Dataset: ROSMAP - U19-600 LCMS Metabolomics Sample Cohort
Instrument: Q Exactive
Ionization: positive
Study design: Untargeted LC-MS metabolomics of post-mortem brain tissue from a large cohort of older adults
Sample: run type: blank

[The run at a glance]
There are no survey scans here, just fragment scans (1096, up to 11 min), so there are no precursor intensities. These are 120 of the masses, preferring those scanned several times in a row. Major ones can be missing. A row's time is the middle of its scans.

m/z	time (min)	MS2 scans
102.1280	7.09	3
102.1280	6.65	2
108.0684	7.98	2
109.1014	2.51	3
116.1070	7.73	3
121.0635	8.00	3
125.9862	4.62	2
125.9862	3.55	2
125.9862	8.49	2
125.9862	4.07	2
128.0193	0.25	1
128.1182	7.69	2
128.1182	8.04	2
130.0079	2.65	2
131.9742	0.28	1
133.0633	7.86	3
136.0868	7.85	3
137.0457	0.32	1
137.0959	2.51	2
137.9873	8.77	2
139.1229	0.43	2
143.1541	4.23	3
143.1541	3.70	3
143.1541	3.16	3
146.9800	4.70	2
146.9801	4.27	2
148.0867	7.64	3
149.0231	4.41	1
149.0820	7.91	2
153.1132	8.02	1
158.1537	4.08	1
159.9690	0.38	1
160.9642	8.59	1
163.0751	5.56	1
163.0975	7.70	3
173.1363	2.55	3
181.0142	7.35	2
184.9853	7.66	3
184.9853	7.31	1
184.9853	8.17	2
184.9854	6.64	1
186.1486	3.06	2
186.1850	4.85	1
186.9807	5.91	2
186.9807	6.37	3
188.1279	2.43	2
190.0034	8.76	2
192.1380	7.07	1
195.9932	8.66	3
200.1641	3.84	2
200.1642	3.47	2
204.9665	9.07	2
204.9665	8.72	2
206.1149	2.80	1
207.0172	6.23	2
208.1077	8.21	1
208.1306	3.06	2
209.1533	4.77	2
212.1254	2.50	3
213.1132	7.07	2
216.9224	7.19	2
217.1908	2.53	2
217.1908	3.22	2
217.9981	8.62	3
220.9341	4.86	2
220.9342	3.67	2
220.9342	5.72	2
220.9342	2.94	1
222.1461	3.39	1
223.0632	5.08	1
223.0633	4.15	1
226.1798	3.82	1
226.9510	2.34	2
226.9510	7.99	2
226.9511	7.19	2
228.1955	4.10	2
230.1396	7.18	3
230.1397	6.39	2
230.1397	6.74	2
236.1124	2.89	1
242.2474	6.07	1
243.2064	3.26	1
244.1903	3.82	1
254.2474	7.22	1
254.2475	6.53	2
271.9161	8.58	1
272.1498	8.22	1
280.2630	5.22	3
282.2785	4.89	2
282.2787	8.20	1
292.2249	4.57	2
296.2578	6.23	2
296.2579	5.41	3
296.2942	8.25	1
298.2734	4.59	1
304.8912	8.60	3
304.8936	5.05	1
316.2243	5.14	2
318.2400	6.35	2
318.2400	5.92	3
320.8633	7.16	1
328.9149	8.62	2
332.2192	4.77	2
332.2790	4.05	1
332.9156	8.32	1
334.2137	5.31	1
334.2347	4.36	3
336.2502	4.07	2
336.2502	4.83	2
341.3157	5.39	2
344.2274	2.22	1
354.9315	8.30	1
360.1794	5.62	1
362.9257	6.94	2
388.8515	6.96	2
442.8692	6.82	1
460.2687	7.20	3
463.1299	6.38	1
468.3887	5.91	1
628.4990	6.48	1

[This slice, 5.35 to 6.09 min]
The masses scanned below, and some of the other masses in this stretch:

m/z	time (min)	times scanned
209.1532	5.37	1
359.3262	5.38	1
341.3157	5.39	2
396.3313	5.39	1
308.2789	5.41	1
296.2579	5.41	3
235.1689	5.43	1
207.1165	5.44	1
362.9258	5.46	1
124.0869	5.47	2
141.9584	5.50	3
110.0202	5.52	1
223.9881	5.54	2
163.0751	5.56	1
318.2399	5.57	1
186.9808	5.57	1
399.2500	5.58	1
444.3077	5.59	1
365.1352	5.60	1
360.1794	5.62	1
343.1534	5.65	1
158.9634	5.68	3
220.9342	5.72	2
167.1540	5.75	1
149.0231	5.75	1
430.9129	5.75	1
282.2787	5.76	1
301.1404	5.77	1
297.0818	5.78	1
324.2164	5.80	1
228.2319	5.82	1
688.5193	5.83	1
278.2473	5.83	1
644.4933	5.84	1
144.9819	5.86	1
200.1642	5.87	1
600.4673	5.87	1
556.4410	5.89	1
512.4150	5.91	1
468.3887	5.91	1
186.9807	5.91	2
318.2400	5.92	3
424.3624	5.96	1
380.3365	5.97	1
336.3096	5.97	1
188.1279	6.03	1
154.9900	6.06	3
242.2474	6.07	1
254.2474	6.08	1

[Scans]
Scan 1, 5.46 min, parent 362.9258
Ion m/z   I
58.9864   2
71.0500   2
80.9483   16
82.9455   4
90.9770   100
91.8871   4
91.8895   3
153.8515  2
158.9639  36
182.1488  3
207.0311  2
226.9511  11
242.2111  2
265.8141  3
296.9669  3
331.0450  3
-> Likely salt cluster ion.

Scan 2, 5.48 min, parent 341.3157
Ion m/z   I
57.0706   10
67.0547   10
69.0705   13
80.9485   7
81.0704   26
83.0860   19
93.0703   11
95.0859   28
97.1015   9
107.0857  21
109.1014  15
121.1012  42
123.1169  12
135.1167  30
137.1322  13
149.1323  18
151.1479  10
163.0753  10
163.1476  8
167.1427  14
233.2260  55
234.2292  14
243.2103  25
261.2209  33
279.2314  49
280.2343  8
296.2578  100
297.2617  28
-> Ion formula probably C20H41N2O2+. A better scan would help confirm this.
Structure candidates for C20H40N2O2 [M+H]+, most likely first:
- CC(C)CCC(CC(=O)NCCCN(C)C)C1CCOC(C)(C)C1: 20%
- none of these: 80%
Annotated peaks:
- 296.2578 C18H34NO2+
- 233.2260 C17H29+
- 167.1427 C11H19O+
- 163.1476 C12H19+
- 151.1479 C11H19+
- 149.1323 C11H17+
- 137.1322 C10H17+
- 135.1167 C10H15+
- 123.1169 C9H15+
- 121.1012 C9H13+
- 109.1014 C8H13+
- 107.0857 C8H11+
- 97.1015 C7H13+
- 95.0859 C7H11+
- 93.0703 C7H9+
- 83.0860 C6H11+
- 81.0704 C6H9+
- 69.0705 C5H9+
- 67.0547 C5H7+
- 57.0706 C4H9+

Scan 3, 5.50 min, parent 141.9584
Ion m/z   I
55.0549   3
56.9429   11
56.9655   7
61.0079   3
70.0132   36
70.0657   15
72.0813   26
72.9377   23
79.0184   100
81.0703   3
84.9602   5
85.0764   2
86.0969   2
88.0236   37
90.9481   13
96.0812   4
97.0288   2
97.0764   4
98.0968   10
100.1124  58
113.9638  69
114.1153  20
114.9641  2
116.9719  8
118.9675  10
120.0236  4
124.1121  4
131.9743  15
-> Probably not a sample metabolite as such: iron adduct ion, FeC3H4NO2+. A better scan would help confirm this.

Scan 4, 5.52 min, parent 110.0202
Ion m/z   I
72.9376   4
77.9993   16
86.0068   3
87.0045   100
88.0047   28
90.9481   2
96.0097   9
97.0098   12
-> Likely inorganic or metal-containing ion. A better scan would help confirm this.

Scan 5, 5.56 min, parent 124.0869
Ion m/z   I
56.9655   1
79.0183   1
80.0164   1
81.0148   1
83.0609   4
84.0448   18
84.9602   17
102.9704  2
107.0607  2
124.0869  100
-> Composition C6H10N3+; not identified further. A better scan would help confirm this.

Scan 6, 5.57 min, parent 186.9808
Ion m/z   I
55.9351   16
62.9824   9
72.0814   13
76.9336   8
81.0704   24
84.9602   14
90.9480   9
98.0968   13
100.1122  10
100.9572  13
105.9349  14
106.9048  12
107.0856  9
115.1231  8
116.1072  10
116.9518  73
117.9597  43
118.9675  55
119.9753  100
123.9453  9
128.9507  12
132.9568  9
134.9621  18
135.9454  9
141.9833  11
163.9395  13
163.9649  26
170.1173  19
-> Likely inorganic or metal-containing ion.

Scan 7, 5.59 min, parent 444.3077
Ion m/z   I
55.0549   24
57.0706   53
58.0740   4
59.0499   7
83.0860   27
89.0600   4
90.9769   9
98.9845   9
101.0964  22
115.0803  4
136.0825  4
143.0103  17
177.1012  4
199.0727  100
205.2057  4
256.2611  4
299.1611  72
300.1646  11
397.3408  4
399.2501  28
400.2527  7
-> C20H47NO7P+; most likely C20H43O7P as [M+NH4]+. No structure assigned.
Annotated peaks:
- 399.2501 C18H40O7P+
- 299.1611 C12H28O6P+
- 199.0727 C6H16O5P+
- 143.0103 C2H8O5P+
- 101.0964 C6H13O+
- 98.9845 H4O4P+
- 89.0600 C4H9O2+
- 83.0860 C6H11+
- 59.0499 C3H7O+
- 57.0706 C4H9+
- 55.0549 C4H7+

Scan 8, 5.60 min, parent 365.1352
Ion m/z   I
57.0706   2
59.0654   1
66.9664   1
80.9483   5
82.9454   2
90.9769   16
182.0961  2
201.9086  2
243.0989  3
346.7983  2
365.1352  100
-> Ion formula probably C20H22NaO5+. Another ion of the same compound would help confirm this.

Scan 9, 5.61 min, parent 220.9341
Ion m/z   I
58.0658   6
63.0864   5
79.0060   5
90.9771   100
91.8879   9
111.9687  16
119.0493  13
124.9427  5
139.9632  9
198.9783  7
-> Likely inorganic or metal-containing ion.

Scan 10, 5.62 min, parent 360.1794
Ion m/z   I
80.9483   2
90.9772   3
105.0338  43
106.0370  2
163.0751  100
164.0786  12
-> [M+NH4]+ of C20H22O5; probably Di(propylene glycol) dibenzoate, CC(COCC(C)OC(=O)c1ccccc1)OC(=O)c1ccccc1 or a near isomer. Likely class: Benzene and substituted derivatives. A better scan would help confirm this.
Structure candidates for C20H22O5 [M+NH4]+, most likely first:
- Di(propylene glycol) dibenzoate, CC(COCC(C)OC(=O)c1ccccc1)OC(=O)c1ccccc1: 25%
- 2-(2-benzoyloxypropoxy)propyl benzoate, CC(COC(=O)c1ccccc1)OCC(C)OC(=O)c1ccccc1: 11%
- 2-(1-benzoyloxypropan-2-yloxy)propyl benzoate, CC(COC(=O)c1ccccc1)OC(C)COC(=O)c1ccccc1: 4%
- 3-(3-benzoyloxypropoxy)propyl benzoate, O=C(OCCCOCCCOC(=O)c1ccccc1)c1ccccc1: 4%
- none of these: 56%
Annotated peaks:
- 163.0751 C10H11O2+
- 105.0338 C7H5O+

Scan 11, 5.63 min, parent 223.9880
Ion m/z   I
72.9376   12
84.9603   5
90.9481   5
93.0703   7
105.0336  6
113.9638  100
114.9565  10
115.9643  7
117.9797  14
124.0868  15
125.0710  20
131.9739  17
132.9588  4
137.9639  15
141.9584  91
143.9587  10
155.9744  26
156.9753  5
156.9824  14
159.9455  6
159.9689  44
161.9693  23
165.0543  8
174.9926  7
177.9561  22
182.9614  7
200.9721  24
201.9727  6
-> Likely inorganic or metal-containing ion.

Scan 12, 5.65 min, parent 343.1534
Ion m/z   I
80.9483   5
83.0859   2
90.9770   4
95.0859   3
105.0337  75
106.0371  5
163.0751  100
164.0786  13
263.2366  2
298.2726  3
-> Elutes with scan 10, and the two masses fit one molecule, C20H22O5, as [M+NH4]+ there and [M+H]+ here. Tentatively Di(propylene glycol) dibenzoate, CC(COCC(C)OC(=O)c1ccccc1)OC(=O)c1ccccc1 (C20H22O5, [M+H]+). Likely class: Benzene and substituted derivatives.
Structure candidates for C20H22O5 [M+H]+, most likely first:
- Di(propylene glycol) dibenzoate, CC(COCC(C)OC(=O)c1ccccc1)OC(=O)c1ccccc1: 60%
- 2-(2-benzoyloxypropoxy)propyl benzoate, CC(COC(=O)c1ccccc1)OCC(C)OC(=O)c1ccccc1: 11%
- 3-(3-benzoyloxypropoxy)propyl benzoate, O=C(OCCCOCCCOC(=O)c1ccccc1)c1ccccc1: 10%
- 2-(1-benzoyloxypropan-2-yloxy)propyl benzoate, CC(COC(=O)c1ccccc1)OC(C)COC(=O)c1ccccc1: 9%
- none of these: 10%
Annotated peaks:
- 163.0751 C10H11O2+
- 105.0337 C7H5O+

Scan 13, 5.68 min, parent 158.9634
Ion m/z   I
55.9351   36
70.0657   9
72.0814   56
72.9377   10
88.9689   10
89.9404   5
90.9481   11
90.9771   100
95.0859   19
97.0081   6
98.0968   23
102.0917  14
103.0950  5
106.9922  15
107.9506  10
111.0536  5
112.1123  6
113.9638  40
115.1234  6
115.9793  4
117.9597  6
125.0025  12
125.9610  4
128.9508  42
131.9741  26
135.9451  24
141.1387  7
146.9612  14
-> Likely salt cluster ion. A better scan would help confirm this.

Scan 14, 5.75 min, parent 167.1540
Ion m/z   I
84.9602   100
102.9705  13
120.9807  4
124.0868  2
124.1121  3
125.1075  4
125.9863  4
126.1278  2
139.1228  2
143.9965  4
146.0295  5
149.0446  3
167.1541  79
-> Ion formula probably C10H19N2+. The call may need more than this one scan. Much of the strong signal is not assigned to this ion.

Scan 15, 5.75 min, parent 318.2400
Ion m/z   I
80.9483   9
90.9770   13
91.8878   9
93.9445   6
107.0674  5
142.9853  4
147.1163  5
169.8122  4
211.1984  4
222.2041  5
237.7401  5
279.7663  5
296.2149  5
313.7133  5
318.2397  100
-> Composition C18H33NNaO2+; not identified further. Another ion of the same compound would help confirm this.

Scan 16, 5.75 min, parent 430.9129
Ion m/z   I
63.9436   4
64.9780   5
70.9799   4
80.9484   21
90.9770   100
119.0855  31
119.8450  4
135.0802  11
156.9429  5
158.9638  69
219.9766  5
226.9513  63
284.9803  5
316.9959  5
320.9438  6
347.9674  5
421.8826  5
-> Likely salt cluster ion.

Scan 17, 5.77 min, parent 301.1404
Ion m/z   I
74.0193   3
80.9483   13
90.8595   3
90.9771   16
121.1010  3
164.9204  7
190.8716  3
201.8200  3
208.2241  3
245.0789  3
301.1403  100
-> Ion formula probably C16H22NaO4+. A better scan would help confirm this.

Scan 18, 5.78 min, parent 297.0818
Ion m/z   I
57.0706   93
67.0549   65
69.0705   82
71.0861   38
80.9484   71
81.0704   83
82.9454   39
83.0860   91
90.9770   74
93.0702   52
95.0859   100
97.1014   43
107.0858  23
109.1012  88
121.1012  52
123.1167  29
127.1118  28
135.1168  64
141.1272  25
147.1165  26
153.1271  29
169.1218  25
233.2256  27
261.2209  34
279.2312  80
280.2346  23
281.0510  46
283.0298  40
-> Likely metal adduct ion. A better scan would help confirm this.

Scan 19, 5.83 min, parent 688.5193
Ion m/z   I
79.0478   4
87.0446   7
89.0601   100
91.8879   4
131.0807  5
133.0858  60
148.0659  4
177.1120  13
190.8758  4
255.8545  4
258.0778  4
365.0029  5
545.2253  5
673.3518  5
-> C34H74NO12+; most likely C34H70O12 as [M+NH4]+. No structure assigned. Likely class: Organooxygen compounds.
Structure candidates for C34H70O12 [M+NH4]+, most likely first:
- CCCCCCCCCCCCOCCOCCOCCOCCOCCOCCOCCOCCOCCOCCOCCO: 36%
- CCCCCCCCCCC(C)OCCOCCOCCOCCOCCOCCOCCOCCOCCOCCOCCO (in silico): 4%
- none of these: 60%
Annotated peaks:
- 177.1120 C8H17O4+
- 133.0858 C6H13O3+
- 89.0601 C4H9O2+
- 87.0446 C4H7O2+

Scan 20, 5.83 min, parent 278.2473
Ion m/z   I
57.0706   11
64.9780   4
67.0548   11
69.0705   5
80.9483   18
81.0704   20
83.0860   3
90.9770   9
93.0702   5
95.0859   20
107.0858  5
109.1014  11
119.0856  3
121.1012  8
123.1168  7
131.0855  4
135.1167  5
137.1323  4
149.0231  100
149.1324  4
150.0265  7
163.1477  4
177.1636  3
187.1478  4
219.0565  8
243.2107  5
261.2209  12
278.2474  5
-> Ion formula probably C18H32NO+. Much of the strong signal is not assigned to this ion.

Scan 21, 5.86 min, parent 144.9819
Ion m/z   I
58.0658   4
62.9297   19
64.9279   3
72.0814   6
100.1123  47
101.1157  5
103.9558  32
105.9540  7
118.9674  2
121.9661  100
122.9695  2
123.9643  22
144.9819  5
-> Likely inorganic or metal-containing ion.

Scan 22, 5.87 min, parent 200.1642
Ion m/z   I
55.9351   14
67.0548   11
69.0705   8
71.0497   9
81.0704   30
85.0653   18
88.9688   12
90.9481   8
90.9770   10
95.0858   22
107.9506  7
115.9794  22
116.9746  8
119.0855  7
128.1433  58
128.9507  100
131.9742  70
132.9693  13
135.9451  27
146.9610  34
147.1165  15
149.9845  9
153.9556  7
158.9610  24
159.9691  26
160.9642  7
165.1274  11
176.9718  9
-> Ion formula probably C11H22NO2+. Much of the strong signal is not assigned to this ion.

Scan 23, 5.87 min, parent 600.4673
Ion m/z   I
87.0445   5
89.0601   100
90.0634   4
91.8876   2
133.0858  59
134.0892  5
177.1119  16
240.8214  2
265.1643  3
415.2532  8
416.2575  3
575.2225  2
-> [M+NH4]+ of C30H62O10; probably Polidocanol, CCCCCCCCCCCCOCCOCCOCCOCCOCCOCCOCCOCCOCCO or a near isomer.
Annotated peaks:
- 415.2532 C18H39O10+
- 177.1119 C8H17O4+
- 133.0858 C6H13O3+
- 89.0601 C4H9O2+
- 87.0445 C4H7O2+

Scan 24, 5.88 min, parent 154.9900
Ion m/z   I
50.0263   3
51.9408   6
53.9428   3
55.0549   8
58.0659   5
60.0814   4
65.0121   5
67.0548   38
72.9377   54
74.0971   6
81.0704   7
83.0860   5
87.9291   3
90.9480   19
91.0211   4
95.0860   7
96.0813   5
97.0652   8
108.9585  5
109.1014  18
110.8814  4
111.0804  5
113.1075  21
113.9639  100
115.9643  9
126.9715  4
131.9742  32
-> Probably not a sample metabolite as such: iron adduct ion, FeC4H7N2O+.

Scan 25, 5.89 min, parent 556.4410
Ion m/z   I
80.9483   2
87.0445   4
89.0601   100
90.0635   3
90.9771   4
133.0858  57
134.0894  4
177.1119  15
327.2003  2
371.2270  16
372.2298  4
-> [M+NH4]+ of C28H58O9; probably Octaethylene glycol monododecyl ether, CCCCCCCCCCCCOCCOCCOCCOCCOCCOCCOCCOCCO or a near isomer.
Annotated peaks:
- 371.2270 C16H35O9+
- 177.1119 C8H17O4+
- 133.0858 C6H13O3+
- 89.0601 C4H9O2+

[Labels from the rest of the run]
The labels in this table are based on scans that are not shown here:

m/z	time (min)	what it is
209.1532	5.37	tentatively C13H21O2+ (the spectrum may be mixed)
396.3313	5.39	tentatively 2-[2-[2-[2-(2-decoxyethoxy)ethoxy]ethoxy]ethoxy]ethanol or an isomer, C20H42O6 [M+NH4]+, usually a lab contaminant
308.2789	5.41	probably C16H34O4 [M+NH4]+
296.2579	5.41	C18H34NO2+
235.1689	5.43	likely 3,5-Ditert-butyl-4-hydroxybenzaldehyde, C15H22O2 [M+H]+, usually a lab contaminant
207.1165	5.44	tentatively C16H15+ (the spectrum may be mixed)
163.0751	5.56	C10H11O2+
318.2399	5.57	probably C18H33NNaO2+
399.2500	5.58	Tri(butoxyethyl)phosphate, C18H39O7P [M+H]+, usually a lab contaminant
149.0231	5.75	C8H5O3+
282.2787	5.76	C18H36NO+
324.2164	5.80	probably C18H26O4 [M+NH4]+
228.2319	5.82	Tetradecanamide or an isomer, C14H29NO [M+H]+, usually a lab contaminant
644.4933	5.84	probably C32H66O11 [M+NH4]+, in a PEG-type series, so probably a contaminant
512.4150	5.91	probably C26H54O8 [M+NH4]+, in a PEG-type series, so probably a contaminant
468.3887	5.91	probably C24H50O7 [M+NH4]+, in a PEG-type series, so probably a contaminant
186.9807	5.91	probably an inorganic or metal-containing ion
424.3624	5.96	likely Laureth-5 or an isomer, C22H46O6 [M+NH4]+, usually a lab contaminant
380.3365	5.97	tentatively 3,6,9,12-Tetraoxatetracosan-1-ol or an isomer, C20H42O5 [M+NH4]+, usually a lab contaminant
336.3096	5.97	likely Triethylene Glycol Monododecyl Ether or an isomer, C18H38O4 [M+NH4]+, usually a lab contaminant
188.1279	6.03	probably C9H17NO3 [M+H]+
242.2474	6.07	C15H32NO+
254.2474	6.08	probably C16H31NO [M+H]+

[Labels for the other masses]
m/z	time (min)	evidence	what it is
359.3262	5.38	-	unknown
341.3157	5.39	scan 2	tentatively C20H41N2O2+
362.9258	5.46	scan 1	probably a salt cluster ion
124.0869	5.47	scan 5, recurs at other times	probably C6H10N3+ (perhaps background, or a peak's tail)
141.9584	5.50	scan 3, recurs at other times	probably an iron adduct ion (perhaps background, or a peak's tail)
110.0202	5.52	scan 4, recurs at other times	probably an inorganic or metal-containing ion (perhaps background, or a peak's tail)
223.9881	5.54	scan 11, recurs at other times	probably an inorganic or metal-containing ion (perhaps background, or a peak's tail)
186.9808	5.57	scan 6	probably an inorganic or metal-containing ion
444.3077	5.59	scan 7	probably C20H43O7P [M+NH4]+
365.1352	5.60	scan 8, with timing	probably [M+Na]+ of the molecule that gives 360.1794 (likely Di(propylene glycol) dibenzoate or an isomer), usually a lab contaminant
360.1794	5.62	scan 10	likely Di(propylene glycol) dibenzoate or an isomer, C20H22O5 [M+NH4]+, usually a lab contaminant
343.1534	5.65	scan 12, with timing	probably [M+H]+ of the molecule that gives 360.1794 (likely Di(propylene glycol) dibenzoate or an isomer), usually a lab contaminant
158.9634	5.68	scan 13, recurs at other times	probably a salt cluster ion (perhaps background, or a peak's tail)
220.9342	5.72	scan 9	probably an inorganic or metal-containing ion
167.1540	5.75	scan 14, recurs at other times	tentatively C10H19N2+ (the spectrum may be mixed) (perhaps background, or a peak's tail)
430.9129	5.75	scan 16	probably a salt cluster ion
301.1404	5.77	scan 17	tentatively C16H22NaO4+
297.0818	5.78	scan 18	probably a metal adduct ion
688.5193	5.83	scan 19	probably C34H70O12 [M+NH4]+, in a PEG-type series, so probably a contaminant
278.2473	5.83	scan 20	tentatively C18H32NO+ (the spectrum may be mixed)
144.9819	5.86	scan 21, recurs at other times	probably an inorganic or metal-containing ion (perhaps background, or a peak's tail)
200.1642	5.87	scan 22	tentatively C11H22NO2+ (the spectrum may be mixed)
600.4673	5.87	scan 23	likely Polidocanol or an isomer, C30H62O10 [M+NH4]+, usually a lab contaminant
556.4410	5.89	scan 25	likely Octaethylene glycol monododecyl ether or an isomer, C28H58O9 [M+NH4]+, usually a lab contaminant
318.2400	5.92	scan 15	probably C18H33NNaO2+
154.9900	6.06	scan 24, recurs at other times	probably an iron adduct ion (perhaps background, or a peak's tail)

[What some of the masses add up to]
- At 5.62 min, 3 masses probably come from one molecule, likely Di(propylene glycol) dibenzoate or an isomer (C20H22O5), usually a lab contaminant: 360.1794 [M+NH4]+, 343.1534 [M+H]+ and 365.1352 [M+Na]+.